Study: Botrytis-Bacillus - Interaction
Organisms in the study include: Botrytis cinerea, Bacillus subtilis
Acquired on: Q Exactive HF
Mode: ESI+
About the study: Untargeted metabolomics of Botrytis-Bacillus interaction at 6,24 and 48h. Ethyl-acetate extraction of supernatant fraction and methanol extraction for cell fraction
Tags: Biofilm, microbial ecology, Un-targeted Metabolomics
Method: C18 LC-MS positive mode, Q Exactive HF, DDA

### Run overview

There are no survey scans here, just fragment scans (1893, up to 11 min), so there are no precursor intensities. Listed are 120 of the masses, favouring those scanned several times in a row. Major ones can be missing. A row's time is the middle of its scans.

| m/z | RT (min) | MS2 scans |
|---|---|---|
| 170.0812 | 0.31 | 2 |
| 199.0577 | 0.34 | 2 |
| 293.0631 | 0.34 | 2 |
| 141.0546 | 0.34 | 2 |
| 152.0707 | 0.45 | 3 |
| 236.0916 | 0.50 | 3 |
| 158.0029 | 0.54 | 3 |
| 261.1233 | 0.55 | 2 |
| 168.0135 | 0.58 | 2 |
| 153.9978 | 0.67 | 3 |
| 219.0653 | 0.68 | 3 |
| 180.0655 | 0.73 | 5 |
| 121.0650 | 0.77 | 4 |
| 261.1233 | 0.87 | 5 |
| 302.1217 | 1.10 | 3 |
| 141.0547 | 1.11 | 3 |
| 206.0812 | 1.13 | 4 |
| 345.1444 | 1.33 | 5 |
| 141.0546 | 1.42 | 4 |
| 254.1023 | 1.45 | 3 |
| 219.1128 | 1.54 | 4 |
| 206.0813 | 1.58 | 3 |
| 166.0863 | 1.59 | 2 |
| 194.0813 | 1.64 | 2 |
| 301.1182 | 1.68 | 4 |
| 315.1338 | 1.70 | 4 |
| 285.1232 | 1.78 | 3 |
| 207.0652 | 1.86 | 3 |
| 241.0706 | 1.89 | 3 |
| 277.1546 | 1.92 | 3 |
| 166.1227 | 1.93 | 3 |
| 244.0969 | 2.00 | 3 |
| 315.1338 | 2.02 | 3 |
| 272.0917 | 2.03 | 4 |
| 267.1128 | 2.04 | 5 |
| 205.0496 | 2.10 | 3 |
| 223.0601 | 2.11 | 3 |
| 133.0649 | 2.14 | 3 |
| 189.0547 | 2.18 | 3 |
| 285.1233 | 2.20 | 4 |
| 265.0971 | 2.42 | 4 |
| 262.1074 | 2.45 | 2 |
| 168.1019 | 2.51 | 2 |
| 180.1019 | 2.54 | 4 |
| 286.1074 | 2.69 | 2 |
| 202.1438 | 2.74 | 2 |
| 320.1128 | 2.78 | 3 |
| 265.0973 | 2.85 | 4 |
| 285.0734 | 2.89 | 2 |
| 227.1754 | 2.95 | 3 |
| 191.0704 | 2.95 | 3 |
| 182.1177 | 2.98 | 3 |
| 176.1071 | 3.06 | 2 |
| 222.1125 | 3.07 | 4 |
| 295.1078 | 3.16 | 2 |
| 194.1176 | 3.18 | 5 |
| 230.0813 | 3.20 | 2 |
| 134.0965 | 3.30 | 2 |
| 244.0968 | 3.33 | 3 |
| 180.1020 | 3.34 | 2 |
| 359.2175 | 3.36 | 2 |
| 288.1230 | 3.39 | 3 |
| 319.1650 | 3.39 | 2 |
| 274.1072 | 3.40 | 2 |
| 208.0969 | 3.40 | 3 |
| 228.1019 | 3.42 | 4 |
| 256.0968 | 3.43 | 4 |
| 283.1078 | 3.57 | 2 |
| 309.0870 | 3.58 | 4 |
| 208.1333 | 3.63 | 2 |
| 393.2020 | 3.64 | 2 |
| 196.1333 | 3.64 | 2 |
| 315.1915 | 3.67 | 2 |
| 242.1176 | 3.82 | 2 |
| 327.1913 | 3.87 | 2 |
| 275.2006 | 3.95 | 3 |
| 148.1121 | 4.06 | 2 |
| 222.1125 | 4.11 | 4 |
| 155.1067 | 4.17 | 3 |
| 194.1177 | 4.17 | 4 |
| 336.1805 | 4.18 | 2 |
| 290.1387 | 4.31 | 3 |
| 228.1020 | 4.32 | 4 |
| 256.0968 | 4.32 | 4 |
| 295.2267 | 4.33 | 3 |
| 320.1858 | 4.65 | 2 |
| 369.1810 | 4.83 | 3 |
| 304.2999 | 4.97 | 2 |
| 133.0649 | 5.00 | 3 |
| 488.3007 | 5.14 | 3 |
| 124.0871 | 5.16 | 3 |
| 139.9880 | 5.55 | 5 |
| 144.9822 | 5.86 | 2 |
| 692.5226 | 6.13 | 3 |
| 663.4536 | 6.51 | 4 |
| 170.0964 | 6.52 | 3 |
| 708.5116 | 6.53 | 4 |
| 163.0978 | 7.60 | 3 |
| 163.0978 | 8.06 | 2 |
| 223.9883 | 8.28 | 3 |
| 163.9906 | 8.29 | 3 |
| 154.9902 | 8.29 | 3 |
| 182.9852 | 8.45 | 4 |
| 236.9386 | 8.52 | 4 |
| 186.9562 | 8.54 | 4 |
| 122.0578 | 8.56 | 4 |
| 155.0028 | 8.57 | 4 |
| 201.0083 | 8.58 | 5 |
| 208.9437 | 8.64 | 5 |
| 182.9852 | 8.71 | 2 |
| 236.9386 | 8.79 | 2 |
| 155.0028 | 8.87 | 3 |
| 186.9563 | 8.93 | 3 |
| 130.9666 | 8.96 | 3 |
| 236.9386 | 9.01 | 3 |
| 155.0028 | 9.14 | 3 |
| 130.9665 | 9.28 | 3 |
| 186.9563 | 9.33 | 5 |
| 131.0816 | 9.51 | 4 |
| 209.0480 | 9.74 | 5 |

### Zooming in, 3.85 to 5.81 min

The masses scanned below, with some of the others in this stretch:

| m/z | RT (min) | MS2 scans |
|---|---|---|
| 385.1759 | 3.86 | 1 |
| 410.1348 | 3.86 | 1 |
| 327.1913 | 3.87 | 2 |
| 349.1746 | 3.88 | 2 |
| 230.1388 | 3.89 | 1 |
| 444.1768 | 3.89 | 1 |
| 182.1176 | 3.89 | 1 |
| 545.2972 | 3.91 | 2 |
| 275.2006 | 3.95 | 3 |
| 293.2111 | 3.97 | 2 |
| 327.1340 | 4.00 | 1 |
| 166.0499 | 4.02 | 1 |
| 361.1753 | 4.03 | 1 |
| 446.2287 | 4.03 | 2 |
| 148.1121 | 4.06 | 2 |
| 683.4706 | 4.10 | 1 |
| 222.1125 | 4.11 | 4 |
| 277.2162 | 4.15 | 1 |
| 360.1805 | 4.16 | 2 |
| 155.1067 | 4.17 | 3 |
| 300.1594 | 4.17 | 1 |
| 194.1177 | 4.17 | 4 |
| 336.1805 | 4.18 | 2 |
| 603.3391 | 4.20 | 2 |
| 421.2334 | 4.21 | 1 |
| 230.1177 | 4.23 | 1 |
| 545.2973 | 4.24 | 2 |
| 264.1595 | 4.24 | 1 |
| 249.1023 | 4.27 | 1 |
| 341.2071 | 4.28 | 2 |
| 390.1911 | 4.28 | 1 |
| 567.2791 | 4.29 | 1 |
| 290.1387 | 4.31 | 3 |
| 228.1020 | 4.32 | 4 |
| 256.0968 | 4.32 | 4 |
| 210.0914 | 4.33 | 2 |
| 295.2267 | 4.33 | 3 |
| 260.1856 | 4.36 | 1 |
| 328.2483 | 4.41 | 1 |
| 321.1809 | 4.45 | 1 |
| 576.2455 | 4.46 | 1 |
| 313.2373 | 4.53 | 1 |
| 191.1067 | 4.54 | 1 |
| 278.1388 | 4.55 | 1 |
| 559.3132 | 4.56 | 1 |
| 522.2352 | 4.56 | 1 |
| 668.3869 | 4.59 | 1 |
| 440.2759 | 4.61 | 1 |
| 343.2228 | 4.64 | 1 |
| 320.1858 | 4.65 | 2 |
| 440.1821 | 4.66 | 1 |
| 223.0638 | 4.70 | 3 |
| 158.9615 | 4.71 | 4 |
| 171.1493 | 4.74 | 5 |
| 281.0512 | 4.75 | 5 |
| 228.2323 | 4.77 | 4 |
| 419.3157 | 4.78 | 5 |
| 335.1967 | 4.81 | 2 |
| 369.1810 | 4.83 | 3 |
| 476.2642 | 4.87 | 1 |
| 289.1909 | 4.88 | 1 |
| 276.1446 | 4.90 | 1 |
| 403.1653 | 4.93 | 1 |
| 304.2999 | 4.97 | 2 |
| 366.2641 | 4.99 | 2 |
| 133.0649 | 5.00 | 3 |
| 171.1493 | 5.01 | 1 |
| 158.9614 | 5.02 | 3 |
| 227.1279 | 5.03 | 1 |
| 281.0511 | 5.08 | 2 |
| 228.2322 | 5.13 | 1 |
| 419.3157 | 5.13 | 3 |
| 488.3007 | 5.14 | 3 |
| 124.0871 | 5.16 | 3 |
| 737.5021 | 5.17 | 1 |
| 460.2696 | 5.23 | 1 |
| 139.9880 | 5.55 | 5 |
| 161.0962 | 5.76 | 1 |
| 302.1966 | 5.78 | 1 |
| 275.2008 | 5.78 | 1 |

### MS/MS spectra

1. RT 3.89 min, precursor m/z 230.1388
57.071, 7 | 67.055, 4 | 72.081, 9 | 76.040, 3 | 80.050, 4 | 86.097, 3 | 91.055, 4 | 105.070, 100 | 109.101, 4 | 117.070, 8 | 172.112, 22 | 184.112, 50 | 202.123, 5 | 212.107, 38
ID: Peaks explained: 117.070 C9H9+, 105.070 C8H9+, 72.081 C4H10N+, 57.071 C4H9+. Ion formula C11H20NO4+; adduct and structure open. Some main peaks are unassigned, so the spectrum may be mixed.

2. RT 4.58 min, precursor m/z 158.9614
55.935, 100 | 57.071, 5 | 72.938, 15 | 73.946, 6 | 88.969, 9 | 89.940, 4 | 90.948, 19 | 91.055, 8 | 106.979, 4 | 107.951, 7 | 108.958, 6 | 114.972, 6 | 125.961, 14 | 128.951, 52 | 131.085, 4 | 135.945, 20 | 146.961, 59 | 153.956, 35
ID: Reads as salt cluster ion. Confidence 0.80.

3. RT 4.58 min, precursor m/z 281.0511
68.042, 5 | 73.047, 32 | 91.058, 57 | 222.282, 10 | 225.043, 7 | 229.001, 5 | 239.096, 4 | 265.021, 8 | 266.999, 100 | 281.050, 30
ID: Reads as siloxane background ion. Confidence 0.95.

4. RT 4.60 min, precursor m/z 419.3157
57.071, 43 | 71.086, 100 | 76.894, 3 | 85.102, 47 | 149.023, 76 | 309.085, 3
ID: Peaks explained: 149.023 C8H5O3+, 71.086 C5H11+. C26H43O4+; most likely C26H42O4 as [M+H]+. No structure assigned. Confidence 0.98. Class: Benzene and substituted derivatives.

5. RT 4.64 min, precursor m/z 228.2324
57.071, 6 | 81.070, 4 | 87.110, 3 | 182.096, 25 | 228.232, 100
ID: Assigned ions: 81.070 C6H9+, 57.071 C4H9+. Best ion formula, uncertain: C14H30NO+.

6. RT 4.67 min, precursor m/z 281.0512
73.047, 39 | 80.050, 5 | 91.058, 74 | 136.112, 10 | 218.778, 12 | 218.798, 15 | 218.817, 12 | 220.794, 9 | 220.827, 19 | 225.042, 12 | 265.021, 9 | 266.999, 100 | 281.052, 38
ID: Reads as siloxane background ion. Confidence 0.95.

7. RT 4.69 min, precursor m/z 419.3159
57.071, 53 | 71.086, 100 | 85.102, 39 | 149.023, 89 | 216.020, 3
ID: Peaks explained: 149.023 C8H5O3+, 85.102 C6H13+, 71.086 C5H11+, 57.071 C4H9+. C26H43O4+; most likely C26H42O4 as [M+H]+. No structure assigned. Confidence 0.98. Class: Benzene and substituted derivatives.

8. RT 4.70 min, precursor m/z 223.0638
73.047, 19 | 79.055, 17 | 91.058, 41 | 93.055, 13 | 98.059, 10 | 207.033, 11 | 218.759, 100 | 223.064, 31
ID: By mass alone: 93.055 C3H9O3+, 79.055 C6H7+.

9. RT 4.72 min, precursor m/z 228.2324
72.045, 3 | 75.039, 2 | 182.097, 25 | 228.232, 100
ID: Best ion formula, uncertain: C14H30NO+. This scan alone may not settle the call.

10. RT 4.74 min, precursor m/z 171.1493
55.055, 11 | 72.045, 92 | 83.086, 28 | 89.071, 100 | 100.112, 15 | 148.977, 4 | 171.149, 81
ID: Fragments: 100.112 C6H14N+, 89.071 C3H9N2O+, 83.086 C6H11+, 72.045 C3H6NO+, 55.055 C4H7+. C9H19N2O+; most likely C9H18N2O as [M+H]+. No structure assigned. Confidence 0.90.
Candidates for C9H18N2O [M+H]+, with the chance of each:
  3-Cyclohexyl-1,1-dimethylurea, CN(C)C(=O)NC1CCCCC1 (28%)
  none of these (72%)

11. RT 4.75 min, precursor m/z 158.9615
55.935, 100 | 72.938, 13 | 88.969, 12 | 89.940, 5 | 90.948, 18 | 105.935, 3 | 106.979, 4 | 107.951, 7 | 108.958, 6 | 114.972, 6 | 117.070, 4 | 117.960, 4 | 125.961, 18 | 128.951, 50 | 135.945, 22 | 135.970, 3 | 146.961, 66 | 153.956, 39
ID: Reads as salt cluster ion. Confidence 0.80.

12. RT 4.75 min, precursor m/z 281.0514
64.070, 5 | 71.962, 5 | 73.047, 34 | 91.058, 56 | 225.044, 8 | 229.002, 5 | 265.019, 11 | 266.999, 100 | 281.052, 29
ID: Reads as siloxane background ion. Confidence 0.95.

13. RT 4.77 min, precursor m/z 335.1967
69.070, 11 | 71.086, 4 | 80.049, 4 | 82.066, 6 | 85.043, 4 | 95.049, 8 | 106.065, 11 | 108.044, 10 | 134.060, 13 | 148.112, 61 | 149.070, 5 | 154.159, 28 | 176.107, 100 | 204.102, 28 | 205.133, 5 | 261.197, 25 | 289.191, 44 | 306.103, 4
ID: Precursor loses CH2O2 to 289.191, C2H2O3 to 261.197. Fragments: 289.191 C17H25N2O2+, 176.107 C11H14NO+, 148.112 C10H14N+. C18H27N2O4+; most likely C18H26N2O4 as [M+H]+. No structure assigned. Confidence 0.86. Class: Carboxylic acids and derivatives.

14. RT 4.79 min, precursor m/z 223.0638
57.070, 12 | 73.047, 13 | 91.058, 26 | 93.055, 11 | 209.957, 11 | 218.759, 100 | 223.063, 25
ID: By mass alone: 93.055 C3H9O3+, 57.070 C4H9+.

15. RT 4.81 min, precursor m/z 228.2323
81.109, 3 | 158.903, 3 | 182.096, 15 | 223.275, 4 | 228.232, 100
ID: Best ion formula, uncertain: C14H30NO+. This scan alone may not settle the call.

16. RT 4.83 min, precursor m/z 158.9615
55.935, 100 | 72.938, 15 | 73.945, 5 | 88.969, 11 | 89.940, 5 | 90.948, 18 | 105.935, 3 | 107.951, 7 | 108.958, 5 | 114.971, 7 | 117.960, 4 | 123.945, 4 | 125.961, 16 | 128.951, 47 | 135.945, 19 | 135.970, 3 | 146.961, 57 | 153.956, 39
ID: Reads as salt cluster ion. Confidence 0.80.

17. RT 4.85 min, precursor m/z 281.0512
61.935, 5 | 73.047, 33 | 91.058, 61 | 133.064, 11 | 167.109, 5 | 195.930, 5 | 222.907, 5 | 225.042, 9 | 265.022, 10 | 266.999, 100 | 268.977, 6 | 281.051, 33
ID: Reads as siloxane background ion. Confidence 0.95.

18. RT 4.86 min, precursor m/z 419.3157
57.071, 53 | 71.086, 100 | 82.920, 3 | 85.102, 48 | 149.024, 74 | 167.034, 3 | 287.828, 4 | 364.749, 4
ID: C26H43O4+; most likely C26H42O4 as [M+H]+. No structure assigned. Confidence 0.98.

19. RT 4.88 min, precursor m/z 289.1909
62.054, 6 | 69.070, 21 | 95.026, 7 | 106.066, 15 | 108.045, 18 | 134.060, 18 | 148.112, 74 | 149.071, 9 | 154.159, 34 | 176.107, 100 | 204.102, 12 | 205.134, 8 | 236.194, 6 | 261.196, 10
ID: Peaks explained: 176.107 C11H14NO+, 154.159 C10H20N+, 148.112 C10H14N+, 69.070 C5H9+. C17H25N2O2+; most likely C17H24N2O2 as [M+H]+. No structure assigned. Confidence 0.78.

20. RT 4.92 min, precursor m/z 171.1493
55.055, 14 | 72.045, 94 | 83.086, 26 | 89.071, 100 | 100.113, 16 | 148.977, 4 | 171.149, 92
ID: Assigned ions: 89.071 C3H9N2O+, 83.086 C6H11+, 72.045 C3H6NO+. C9H19N2O+; most likely C9H18N2O as [M+H]+. No structure assigned. Confidence 0.90.
Candidates for C9H18N2O [M+H]+, with the chance of each:
  3-Cyclohexyl-1,1-dimethylurea, CN(C)C(=O)NC1CCCCC1 (28%)
  none of these (72%)

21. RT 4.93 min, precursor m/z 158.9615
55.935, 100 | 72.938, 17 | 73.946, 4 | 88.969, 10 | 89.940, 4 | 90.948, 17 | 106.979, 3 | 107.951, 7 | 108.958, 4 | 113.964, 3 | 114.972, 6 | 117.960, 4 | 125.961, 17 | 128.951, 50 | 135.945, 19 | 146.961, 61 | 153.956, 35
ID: Reads as salt cluster ion. Confidence 0.80.

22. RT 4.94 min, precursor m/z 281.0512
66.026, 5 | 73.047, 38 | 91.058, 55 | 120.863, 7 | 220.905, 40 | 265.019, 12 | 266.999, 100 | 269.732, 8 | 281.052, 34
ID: Reads as siloxane background ion. Confidence 0.95.

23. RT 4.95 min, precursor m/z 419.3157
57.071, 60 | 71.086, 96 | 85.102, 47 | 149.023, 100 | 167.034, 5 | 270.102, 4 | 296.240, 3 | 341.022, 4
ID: Assigned product ions: 149.023 C8H5O3+, 71.086 C5H11+. C26H43O4+; most likely C26H42O4 as [M+H]+. No structure assigned. Confidence 0.98. Class: Benzene and substituted derivatives.

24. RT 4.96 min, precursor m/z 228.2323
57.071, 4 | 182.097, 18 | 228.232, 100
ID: Best ion formula, uncertain: C14H30NO+.

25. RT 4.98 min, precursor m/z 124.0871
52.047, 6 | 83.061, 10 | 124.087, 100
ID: Ion formula C6H10N3+; adduct and structure open. This scan alone may not settle the call. Confidence 0.98.

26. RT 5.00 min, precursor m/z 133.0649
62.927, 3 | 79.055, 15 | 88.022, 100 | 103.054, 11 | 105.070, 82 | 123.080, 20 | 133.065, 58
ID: Precursor loses CO to 105.070, CH2O to 103.054. Fragments: 105.070 C8H9+, 103.054 C8H7+, 79.055 C6H7+. Ion formula C9H9O+; adduct and structure open.

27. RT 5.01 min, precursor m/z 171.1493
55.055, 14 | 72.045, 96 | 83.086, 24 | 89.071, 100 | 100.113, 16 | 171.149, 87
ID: Peaks explained: 100.113 C6H14N+, 89.071 C3H9N2O+, 83.086 C6H11+, 72.045 C3H6NO+. C9H19N2O+; most likely C9H18N2O as [M+H]+. No structure assigned. Confidence 0.90.
Candidates for C9H18N2O [M+H]+, with the chance of each:
  3-Cyclohexyl-1,1-dimethylurea, CN(C)C(=O)NC1CCCCC1 (28%)
  none of these (72%)

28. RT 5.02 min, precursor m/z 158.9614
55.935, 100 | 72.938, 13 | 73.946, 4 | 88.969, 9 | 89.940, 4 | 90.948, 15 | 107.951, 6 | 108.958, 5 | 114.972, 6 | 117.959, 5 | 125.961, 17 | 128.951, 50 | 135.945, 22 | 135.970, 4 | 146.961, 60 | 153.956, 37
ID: Reads as salt cluster ion. Confidence 0.80.

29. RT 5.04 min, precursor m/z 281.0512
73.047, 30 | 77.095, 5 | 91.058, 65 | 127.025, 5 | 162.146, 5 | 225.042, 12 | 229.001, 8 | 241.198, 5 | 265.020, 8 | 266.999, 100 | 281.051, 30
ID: Reads as siloxane background ion. Confidence 0.95.

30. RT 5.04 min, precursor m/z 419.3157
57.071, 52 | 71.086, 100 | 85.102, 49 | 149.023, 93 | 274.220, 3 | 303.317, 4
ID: Fragment formulas: 149.023 C8H5O3+, 85.102 C6H13+, 71.086 C5H11+, 57.071 C4H9+. C26H43O4+; most likely C26H42O4 as [M+H]+. No structure assigned. Confidence 0.98. Class: Benzene and substituted derivatives.

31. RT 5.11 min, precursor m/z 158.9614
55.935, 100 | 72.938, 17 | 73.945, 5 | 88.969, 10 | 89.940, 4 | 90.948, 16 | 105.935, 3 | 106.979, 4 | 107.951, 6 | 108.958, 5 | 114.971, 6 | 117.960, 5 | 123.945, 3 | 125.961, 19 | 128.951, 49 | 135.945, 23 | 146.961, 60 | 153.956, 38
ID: Reads as salt cluster ion. Confidence 0.80.

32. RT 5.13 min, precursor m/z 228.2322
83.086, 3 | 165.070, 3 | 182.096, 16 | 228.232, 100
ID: Best ion formula, uncertain: C14H30NO+.

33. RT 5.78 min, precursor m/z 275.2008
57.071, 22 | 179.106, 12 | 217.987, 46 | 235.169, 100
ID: Assigned product ions: 235.169 C15H23O2+, 179.106 C11H15O2+, 57.071 C4H9+. Best ion formula, uncertain: C18H27O2+. Confidence 0.88.

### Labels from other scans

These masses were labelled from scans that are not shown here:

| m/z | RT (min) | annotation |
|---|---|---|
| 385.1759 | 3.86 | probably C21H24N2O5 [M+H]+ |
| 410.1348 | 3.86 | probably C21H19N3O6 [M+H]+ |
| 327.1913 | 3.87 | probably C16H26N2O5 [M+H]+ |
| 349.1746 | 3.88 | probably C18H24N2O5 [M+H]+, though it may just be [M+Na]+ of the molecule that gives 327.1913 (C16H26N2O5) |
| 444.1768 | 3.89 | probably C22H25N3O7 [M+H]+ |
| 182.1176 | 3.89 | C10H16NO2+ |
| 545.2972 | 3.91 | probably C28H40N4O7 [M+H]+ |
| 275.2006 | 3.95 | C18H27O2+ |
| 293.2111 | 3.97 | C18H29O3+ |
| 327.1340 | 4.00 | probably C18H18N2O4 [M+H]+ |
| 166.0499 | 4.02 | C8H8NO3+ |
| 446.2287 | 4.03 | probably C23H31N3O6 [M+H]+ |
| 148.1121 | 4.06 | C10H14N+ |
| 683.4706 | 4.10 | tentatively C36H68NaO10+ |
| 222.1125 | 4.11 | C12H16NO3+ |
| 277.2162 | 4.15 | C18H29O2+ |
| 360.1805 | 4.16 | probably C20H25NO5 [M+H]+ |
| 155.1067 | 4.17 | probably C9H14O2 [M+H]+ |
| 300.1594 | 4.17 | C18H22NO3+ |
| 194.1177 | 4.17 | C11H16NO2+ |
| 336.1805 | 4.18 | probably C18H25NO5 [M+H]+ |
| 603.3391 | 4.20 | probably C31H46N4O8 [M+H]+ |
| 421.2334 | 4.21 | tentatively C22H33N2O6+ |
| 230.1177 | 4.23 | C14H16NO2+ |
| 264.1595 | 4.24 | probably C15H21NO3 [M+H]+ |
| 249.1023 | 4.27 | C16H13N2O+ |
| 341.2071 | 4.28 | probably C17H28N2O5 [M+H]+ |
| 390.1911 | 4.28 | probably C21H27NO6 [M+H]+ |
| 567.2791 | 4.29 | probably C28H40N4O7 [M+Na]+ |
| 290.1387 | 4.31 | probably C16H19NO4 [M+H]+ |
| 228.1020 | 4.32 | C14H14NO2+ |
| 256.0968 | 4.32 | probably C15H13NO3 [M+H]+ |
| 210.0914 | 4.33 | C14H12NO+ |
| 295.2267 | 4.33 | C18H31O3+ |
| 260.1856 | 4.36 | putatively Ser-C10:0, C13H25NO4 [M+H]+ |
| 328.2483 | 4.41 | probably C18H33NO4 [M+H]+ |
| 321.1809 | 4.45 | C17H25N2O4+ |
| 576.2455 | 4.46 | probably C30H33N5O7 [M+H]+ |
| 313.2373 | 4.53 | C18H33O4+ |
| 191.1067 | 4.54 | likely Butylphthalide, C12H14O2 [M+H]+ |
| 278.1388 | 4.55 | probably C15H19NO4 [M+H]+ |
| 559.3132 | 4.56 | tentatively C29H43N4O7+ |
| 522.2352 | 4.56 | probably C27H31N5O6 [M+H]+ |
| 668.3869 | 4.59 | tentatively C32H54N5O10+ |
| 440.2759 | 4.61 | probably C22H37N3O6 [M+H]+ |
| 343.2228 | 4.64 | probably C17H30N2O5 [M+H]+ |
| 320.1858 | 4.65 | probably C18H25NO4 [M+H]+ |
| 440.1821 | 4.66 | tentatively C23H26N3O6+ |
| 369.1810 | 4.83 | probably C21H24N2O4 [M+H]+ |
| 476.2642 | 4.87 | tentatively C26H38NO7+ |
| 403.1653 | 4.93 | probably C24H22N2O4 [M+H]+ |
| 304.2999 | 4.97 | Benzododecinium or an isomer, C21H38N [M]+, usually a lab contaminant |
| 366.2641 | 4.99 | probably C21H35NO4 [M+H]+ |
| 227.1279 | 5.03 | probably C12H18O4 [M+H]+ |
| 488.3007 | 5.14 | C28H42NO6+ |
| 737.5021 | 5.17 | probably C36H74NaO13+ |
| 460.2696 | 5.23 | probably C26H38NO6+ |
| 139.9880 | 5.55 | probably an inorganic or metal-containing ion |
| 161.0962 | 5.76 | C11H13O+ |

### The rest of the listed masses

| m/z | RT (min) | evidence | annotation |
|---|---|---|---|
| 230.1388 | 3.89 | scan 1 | probably C11H20NO4+ (the spectrum may be mixed) |
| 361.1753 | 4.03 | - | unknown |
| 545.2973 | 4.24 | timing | probably [M+H]+ of the molecule that gives 567.2791 (C28H40N4O7) |
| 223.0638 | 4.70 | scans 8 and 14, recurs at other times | unknown (perhaps background, or a peak's tail) |
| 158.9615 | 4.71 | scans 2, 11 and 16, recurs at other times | probably a salt cluster ion (perhaps background, or a peak's tail) |
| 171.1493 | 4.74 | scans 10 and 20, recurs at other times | probably C9H18N2O [M+H]+ (perhaps background, or a peak's tail) |
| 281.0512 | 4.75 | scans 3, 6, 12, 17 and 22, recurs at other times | probably a siloxane background ion (perhaps background, or a peak's tail) |
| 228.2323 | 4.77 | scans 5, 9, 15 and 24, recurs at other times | tentatively C14H30NO+ (perhaps background, or a peak's tail) |
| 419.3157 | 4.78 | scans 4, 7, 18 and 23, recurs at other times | probably C26H42O4 [M+H]+ (perhaps background, or a peak's tail) |
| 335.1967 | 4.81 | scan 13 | probably C18H26N2O4 [M+H]+ |
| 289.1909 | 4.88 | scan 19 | probably C17H24N2O2 [M+H]+ |
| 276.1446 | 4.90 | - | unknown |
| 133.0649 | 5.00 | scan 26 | probably C9H9O+ |
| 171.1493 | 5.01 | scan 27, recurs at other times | probably C9H18N2O [M+H]+ (perhaps background, or a peak's tail) |
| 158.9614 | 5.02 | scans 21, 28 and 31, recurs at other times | probably a salt cluster ion (perhaps background, or a peak's tail) |
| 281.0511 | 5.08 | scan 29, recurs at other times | probably a siloxane background ion (perhaps background, or a peak's tail) |
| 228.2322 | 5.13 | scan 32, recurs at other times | tentatively C14H30NO+ (perhaps background, or a peak's tail) |
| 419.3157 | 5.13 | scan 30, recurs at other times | probably C26H42O4 [M+H]+ (perhaps background, or a peak's tail) |
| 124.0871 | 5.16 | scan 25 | probably C6H10N3+ |
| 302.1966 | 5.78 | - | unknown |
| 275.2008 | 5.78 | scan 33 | tentatively C18H27O2+ |

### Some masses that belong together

- At 4.29 min, 2 masses probably come from one molecule, C28H40N4O7: 567.2791 [M+Na]+ and 545.2973 [M+H]+.